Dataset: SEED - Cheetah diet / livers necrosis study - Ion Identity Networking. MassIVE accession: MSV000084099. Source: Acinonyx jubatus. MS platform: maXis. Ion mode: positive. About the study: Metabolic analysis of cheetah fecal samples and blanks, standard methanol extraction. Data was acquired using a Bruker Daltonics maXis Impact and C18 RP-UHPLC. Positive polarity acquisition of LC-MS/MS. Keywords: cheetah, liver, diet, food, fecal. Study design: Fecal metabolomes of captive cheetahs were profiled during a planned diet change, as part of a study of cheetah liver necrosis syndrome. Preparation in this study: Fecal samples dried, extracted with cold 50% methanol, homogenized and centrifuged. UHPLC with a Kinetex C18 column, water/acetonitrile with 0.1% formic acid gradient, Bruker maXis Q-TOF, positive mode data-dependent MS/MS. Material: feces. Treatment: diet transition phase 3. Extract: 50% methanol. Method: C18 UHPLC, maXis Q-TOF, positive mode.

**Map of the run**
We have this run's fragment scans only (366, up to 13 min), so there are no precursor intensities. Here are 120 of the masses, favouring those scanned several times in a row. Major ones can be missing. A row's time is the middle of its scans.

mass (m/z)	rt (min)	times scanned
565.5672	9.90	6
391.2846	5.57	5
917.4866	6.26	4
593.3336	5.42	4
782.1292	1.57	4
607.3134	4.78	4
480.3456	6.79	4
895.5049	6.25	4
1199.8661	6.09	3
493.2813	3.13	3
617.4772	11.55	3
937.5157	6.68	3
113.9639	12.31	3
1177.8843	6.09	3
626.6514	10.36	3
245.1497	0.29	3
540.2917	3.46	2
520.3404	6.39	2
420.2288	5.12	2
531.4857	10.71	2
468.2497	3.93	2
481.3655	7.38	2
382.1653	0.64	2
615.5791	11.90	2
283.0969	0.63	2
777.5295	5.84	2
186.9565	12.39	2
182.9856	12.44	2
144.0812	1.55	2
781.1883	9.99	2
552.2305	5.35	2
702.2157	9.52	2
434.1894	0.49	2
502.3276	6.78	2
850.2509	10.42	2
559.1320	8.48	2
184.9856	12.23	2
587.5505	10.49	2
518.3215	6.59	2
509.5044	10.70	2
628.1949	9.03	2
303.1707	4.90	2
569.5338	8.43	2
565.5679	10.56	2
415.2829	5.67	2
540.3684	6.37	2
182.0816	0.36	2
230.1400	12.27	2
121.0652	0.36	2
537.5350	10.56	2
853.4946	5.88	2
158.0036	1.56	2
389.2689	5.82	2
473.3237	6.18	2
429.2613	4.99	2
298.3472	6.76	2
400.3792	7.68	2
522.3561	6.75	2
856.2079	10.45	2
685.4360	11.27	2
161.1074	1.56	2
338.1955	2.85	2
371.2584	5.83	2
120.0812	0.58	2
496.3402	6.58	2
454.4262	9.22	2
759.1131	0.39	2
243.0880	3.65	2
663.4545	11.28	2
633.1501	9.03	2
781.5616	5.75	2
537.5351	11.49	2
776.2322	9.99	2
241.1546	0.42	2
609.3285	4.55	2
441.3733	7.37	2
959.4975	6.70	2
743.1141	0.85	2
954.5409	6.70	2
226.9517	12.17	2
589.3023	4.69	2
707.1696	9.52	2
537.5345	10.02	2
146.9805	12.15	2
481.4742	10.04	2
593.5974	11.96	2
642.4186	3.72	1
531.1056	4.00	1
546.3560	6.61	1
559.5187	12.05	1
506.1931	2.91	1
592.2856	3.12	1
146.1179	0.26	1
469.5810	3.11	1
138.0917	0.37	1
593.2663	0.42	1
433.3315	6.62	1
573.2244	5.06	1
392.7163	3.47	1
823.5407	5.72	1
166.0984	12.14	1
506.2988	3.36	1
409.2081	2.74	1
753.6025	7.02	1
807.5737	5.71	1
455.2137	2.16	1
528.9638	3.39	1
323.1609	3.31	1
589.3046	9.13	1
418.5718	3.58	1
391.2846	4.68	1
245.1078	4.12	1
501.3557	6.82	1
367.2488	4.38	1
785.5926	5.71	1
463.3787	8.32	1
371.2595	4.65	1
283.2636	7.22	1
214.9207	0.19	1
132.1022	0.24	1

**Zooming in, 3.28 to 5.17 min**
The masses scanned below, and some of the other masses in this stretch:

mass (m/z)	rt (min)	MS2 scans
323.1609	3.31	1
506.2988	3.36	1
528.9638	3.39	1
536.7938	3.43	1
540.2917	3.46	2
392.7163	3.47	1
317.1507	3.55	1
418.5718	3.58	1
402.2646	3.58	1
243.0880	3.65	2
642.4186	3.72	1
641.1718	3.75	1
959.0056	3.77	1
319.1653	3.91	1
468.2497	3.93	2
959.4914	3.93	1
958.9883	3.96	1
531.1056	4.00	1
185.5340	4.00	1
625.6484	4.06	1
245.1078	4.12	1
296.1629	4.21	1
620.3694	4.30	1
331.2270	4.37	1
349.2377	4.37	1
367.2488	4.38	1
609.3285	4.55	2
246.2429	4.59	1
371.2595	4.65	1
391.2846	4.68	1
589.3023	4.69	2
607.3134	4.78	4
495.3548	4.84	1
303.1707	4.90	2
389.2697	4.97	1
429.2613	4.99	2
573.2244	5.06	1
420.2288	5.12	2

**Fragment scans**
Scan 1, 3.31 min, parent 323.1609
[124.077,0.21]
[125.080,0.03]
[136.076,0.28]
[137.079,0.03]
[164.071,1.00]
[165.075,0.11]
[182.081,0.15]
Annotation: Best ion formula, uncertain: C16H23N2O5+.
Annotated peaks: 136.076: C8H10NO+ loss of C8H13NO4 | 164.071: C9H10NO2+ loss of C7H13NO3 | 182.081: C9H12NO3+ loss of C7H11NO2

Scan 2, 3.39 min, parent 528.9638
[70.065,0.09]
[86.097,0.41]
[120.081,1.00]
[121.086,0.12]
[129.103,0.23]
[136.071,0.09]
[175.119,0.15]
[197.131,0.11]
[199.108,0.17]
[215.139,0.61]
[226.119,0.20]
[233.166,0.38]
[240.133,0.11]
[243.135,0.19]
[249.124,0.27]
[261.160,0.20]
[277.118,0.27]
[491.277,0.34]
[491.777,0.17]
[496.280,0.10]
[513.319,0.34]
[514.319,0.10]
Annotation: Low-mass fragments fit 129.103 C6H13N2O+, 120.081 C8H10N+, 86.097 C5H12N+, 70.065 C4H8N+.

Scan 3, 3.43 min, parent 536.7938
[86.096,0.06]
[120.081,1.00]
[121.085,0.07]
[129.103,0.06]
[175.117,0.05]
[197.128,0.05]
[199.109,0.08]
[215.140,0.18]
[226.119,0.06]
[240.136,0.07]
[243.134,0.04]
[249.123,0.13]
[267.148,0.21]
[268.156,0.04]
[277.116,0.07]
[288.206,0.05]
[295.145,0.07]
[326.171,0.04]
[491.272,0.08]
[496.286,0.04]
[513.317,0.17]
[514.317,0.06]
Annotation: Low-mass fragments fit 129.103 C6H13N2O+, 120.081 C8H10N+, 86.096 C5H12N+.

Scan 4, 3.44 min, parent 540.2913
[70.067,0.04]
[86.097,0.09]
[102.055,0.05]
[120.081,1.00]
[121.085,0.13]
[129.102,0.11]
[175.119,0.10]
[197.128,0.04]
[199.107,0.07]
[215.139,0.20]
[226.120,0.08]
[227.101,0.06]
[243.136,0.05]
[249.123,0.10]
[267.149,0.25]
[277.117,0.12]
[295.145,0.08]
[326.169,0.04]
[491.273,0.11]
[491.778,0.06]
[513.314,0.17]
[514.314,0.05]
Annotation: Low-mass fragments fit 120.081 C8H10N+, 86.097 C5H12N+.

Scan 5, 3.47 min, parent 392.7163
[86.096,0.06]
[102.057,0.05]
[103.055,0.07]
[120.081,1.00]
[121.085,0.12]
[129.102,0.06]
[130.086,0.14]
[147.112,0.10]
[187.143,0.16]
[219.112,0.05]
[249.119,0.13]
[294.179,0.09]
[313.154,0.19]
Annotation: Low-mass fragments fit 120.081 C8H10N+, 103.055 C8H7+, 86.096 C5H12N+.

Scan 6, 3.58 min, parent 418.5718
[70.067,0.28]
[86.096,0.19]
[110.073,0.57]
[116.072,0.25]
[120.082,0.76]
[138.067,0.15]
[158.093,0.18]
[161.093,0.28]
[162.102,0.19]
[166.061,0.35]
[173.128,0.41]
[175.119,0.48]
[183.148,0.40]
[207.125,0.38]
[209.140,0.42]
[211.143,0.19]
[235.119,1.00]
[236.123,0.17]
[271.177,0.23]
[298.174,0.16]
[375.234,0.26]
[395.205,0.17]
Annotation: Low-mass fragments fit 166.061 C7H8N3O2+, 162.102 C9H12N3+, 161.093 C6H13N2O3+, 158.093 C6H12N3O2+, 120.082 C8H10N+, 86.096 C5H12N+.

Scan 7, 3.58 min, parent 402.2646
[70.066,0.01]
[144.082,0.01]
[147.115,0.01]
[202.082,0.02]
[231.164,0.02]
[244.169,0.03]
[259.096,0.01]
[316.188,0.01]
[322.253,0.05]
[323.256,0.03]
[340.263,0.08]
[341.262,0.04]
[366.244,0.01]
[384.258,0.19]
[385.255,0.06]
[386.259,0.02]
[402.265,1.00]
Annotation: Best ion formula, uncertain: C24H36NO4+. A better scan would help confirm this.

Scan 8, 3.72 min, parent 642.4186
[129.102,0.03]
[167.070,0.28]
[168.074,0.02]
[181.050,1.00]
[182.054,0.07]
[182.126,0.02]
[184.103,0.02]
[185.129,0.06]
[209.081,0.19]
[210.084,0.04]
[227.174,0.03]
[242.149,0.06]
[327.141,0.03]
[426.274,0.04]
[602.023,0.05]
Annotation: Likely formula C30H55N7O8 ([M+H]+, ion C30H56N7O8+). Likely class: Carboxylic acids and derivatives. A better scan would help confirm this.
Annotated peaks: 167.070: C9H11O3+ | 181.050: C9H9O4+ | 185.129: C9H17N2O2+ | 209.081: C11H13O4+

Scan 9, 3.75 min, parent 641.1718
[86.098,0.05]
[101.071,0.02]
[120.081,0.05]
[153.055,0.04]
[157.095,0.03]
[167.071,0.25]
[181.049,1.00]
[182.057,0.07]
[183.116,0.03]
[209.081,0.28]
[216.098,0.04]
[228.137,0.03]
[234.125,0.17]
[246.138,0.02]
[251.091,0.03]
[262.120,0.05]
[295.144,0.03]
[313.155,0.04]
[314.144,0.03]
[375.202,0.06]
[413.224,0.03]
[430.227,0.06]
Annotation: Likely formula C28H32O17 ([M+H]+, ion C28H33O17+). Another ion of the same compound would help confirm this.
Annotated peaks: 153.055: C8H9O3+ | 167.071: C9H11O3+ | 181.049: C9H9O4+ | 209.081: C11H13O4+ | 234.125: C14H18O3+•

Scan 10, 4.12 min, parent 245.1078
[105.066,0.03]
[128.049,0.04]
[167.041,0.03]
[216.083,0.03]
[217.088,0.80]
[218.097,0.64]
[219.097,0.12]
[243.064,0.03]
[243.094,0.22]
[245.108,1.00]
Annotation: Best ion formula, uncertain: C17H13N2+. The call may need more than this one scan.
Annotated peaks: 217.088: C16H11N+• | 218.097: C16H12N+ loss of HCN | 245.108: C17H13N2+ (precursor)

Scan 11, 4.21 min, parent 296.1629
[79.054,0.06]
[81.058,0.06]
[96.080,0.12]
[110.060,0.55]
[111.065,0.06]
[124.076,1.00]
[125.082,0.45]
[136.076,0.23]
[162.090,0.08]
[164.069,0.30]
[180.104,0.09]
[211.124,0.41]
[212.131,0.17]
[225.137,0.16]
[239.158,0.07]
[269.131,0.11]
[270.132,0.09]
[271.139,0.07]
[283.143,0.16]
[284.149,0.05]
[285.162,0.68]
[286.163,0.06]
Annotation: Low-mass fragments fit 124.076 C7H10NO+, 110.060 C6H8NO+, 79.054 C6H7+.

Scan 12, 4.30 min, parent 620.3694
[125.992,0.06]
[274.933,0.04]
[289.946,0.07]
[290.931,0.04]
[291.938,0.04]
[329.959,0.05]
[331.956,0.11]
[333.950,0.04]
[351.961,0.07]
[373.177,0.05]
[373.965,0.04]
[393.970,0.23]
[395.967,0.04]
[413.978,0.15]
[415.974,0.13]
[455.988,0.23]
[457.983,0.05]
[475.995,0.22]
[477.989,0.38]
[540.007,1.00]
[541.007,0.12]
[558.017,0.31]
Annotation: Best ion formula, uncertain: C31H50N5O8+. A better scan would help confirm this. Some main peaks are unassigned, so the spectrum may be mixed.

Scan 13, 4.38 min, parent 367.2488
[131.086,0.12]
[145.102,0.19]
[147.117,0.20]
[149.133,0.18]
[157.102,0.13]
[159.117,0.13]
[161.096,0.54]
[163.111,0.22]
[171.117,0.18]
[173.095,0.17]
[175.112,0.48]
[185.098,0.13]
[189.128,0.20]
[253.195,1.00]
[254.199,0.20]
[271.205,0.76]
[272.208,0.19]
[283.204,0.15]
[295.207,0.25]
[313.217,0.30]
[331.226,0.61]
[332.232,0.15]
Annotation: [M+H]+ of C21H34O5; best candidate, uncertain: Cortolone, CC12CCC(O)CC1CCC1C2C(=O)CC2(C)C1CCC2(O)C(O)CO. Likely class: Steroids and steroid derivatives.
Candidates for C21H34O5 [M+H]+, with the chance of each: Cortolone, CC12CCC(O)CC1CCC1C2C(=O)CC2(C)C1CCC2(O)C(O)CO 0.55 | not listed 0.45
Annotated peaks: 131.086: C10H11+ | 145.102: C11H13+ | 147.117: C11H15+ | 149.133: C11H17+ | 157.102: C12H13+ | 159.117: C12H15+ | 161.096: C11H13O+ | 163.111: C11H15O+ | 171.117: C13H15+ | 175.112: C12H15O+ loss of C9H20O4 | 189.128: C13H17O+ loss of C8H18O4 | 253.195: C19H25+ | 295.207: C21H27O+ | 313.217: C21H29O2+ loss of 3 H2O | 331.226: C21H31O3+ loss of 2 H2O

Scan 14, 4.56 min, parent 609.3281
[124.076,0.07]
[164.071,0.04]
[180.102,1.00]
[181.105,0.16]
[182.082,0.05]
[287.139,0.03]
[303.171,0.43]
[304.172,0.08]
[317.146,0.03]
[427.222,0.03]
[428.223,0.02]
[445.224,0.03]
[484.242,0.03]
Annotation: Likely formula C33H44N4O7 ([M+H]+, ion C33H45N4O7+).
Annotated peaks: 124.076: C7H10NO+ | 164.071: C9H10NO2+ | 180.102: C10H14NO2+ | 182.082: C9H12NO3+ | 303.171: C17H23N2O3+

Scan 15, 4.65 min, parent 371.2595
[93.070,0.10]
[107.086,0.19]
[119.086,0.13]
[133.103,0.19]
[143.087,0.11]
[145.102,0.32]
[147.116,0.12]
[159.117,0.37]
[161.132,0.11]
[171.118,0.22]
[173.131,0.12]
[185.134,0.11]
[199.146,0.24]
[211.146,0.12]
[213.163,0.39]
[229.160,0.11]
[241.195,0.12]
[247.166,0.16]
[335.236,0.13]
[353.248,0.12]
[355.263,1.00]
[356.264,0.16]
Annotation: The ion is C24H35O3+.

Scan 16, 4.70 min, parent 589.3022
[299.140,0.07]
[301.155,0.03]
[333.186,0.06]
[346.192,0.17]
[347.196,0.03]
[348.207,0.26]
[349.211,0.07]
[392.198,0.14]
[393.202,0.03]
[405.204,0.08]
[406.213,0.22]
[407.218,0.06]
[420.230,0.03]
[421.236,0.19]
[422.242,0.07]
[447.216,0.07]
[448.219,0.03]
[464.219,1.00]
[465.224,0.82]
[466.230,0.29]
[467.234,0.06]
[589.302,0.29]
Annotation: Likely formula C33H40N4O6 ([M+H]+, ion C33H41N4O6+). Likely class: Tetrapyrroles and derivatives.
Candidates for C33H40N4O6 [M+H]+, with the chance of each: CC=C1C(=CC2=NC(=Cc3[nH]c(CC4NC(=O)C(CC)=C4C)c(C)c3CCC(=O)O)C(CCC(=O)O)=C2C)NC(=O)C1C (in silico) 0.13 | not listed 0.87
Annotated peaks: 299.140: C17H19N2O3+ | 333.186: C23H25O2+ | 346.192: C22H24N3O+ | 348.207: C22H26N3O+ | 392.198: C23H26N3O3+ loss of C10H15NO3 | 405.204: C21H29N2O6+ loss of C12H12N2 | 406.213: C24H28N3O3+ loss of C9H13NO3 | 421.236: C22H33N2O6+ loss of C11H8N2 | 464.219: C26H30N3O5+ loss of C7H11NO | 589.302: C33H41N4O6+ (precursor)

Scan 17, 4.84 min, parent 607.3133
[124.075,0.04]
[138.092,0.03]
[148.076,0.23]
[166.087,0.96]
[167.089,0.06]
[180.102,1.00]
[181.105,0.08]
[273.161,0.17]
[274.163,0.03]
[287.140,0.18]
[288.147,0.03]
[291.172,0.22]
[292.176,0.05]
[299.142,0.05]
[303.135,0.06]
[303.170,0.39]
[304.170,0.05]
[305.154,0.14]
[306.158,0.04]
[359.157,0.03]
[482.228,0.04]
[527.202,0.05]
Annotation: Best ion formula, uncertain: C33H43N4O7+. Likely class: Tetrapyrroles and derivatives.
Annotated peaks: 148.076: C9H10NO+ | 166.087: C9H12NO2+ | 180.102: C10H14NO2+ | 273.161: C16H21N2O2+ | 287.140: C16H19N2O3+ | 291.172: C16H23N2O3+ | 303.135: C16H19N2O4+ | 303.170: C17H23N2O3+ | 304.170: C21H22NO+ | 305.154: C21H21O2+ | 482.228: C26H32N3O6+ loss of C7H11NO

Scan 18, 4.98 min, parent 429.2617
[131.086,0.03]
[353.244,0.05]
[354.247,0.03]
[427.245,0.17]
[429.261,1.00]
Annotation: Best ion formula, uncertain: C24H38NaO5+.

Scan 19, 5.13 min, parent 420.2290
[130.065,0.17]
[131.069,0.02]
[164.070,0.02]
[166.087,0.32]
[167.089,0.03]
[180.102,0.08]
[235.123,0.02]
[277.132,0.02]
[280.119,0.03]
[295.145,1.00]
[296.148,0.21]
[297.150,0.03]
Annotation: Best ion formula, uncertain: C25H30N3O3+.
Annotated peaks: 130.065: C9H8N+ | 166.087: C9H12NO2+ | 180.102: C10H14NO2+ | 295.145: C18H19N2O2+ loss of C7H11NO

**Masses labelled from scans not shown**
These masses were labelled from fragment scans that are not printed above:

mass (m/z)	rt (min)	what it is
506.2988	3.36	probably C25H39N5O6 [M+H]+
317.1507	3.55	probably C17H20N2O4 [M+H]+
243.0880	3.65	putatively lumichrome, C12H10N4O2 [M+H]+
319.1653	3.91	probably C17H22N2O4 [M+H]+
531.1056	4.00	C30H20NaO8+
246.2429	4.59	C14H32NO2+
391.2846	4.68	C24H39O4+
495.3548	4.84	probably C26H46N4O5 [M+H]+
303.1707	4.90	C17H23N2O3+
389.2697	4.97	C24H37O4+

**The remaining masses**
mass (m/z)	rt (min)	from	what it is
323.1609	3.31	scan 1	tentatively C16H23N2O5+
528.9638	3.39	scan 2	unassigned
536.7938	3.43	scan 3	unassigned
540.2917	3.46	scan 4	unassigned
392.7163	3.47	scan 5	unassigned
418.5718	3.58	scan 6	unassigned
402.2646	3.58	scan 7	tentatively C24H36NO4+
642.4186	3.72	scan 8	probably C30H55N7O8 [M+H]+
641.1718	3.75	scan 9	probably C28H32O17 [M+H]+
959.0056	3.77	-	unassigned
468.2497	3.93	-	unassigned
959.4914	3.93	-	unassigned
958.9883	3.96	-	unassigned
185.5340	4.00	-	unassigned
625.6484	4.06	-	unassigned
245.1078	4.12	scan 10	tentatively C17H13N2+
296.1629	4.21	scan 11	unassigned
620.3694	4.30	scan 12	tentatively C31H50N5O8+ (the spectrum may be mixed)
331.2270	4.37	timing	probably [M+H-2H2O]+ of the molecule that gives 367.2488 (tentatively Cortolone)
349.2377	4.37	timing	probably [M+H-H2O]+ of the molecule that gives 367.2488 (tentatively Cortolone)
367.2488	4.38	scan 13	tentatively Cortolone, C21H34O5 [M+H]+
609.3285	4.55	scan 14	probably C33H44N4O7 [M+H]+
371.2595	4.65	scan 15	probably C24H35O3+
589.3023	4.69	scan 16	probably C33H40N4O6 [M+H]+
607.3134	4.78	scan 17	tentatively C33H43N4O7+
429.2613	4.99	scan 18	tentatively C24H38NaO5+
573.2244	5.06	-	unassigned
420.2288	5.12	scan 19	tentatively C25H30N3O3+

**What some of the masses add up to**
- At 4.38 min, 3 masses probably come from one molecule, tentatively Cortolone (C21H34O5): 367.2488 [M+H]+, 349.2377 [M+H-H2O]+ and 331.2270 [M+H-2H2O]+.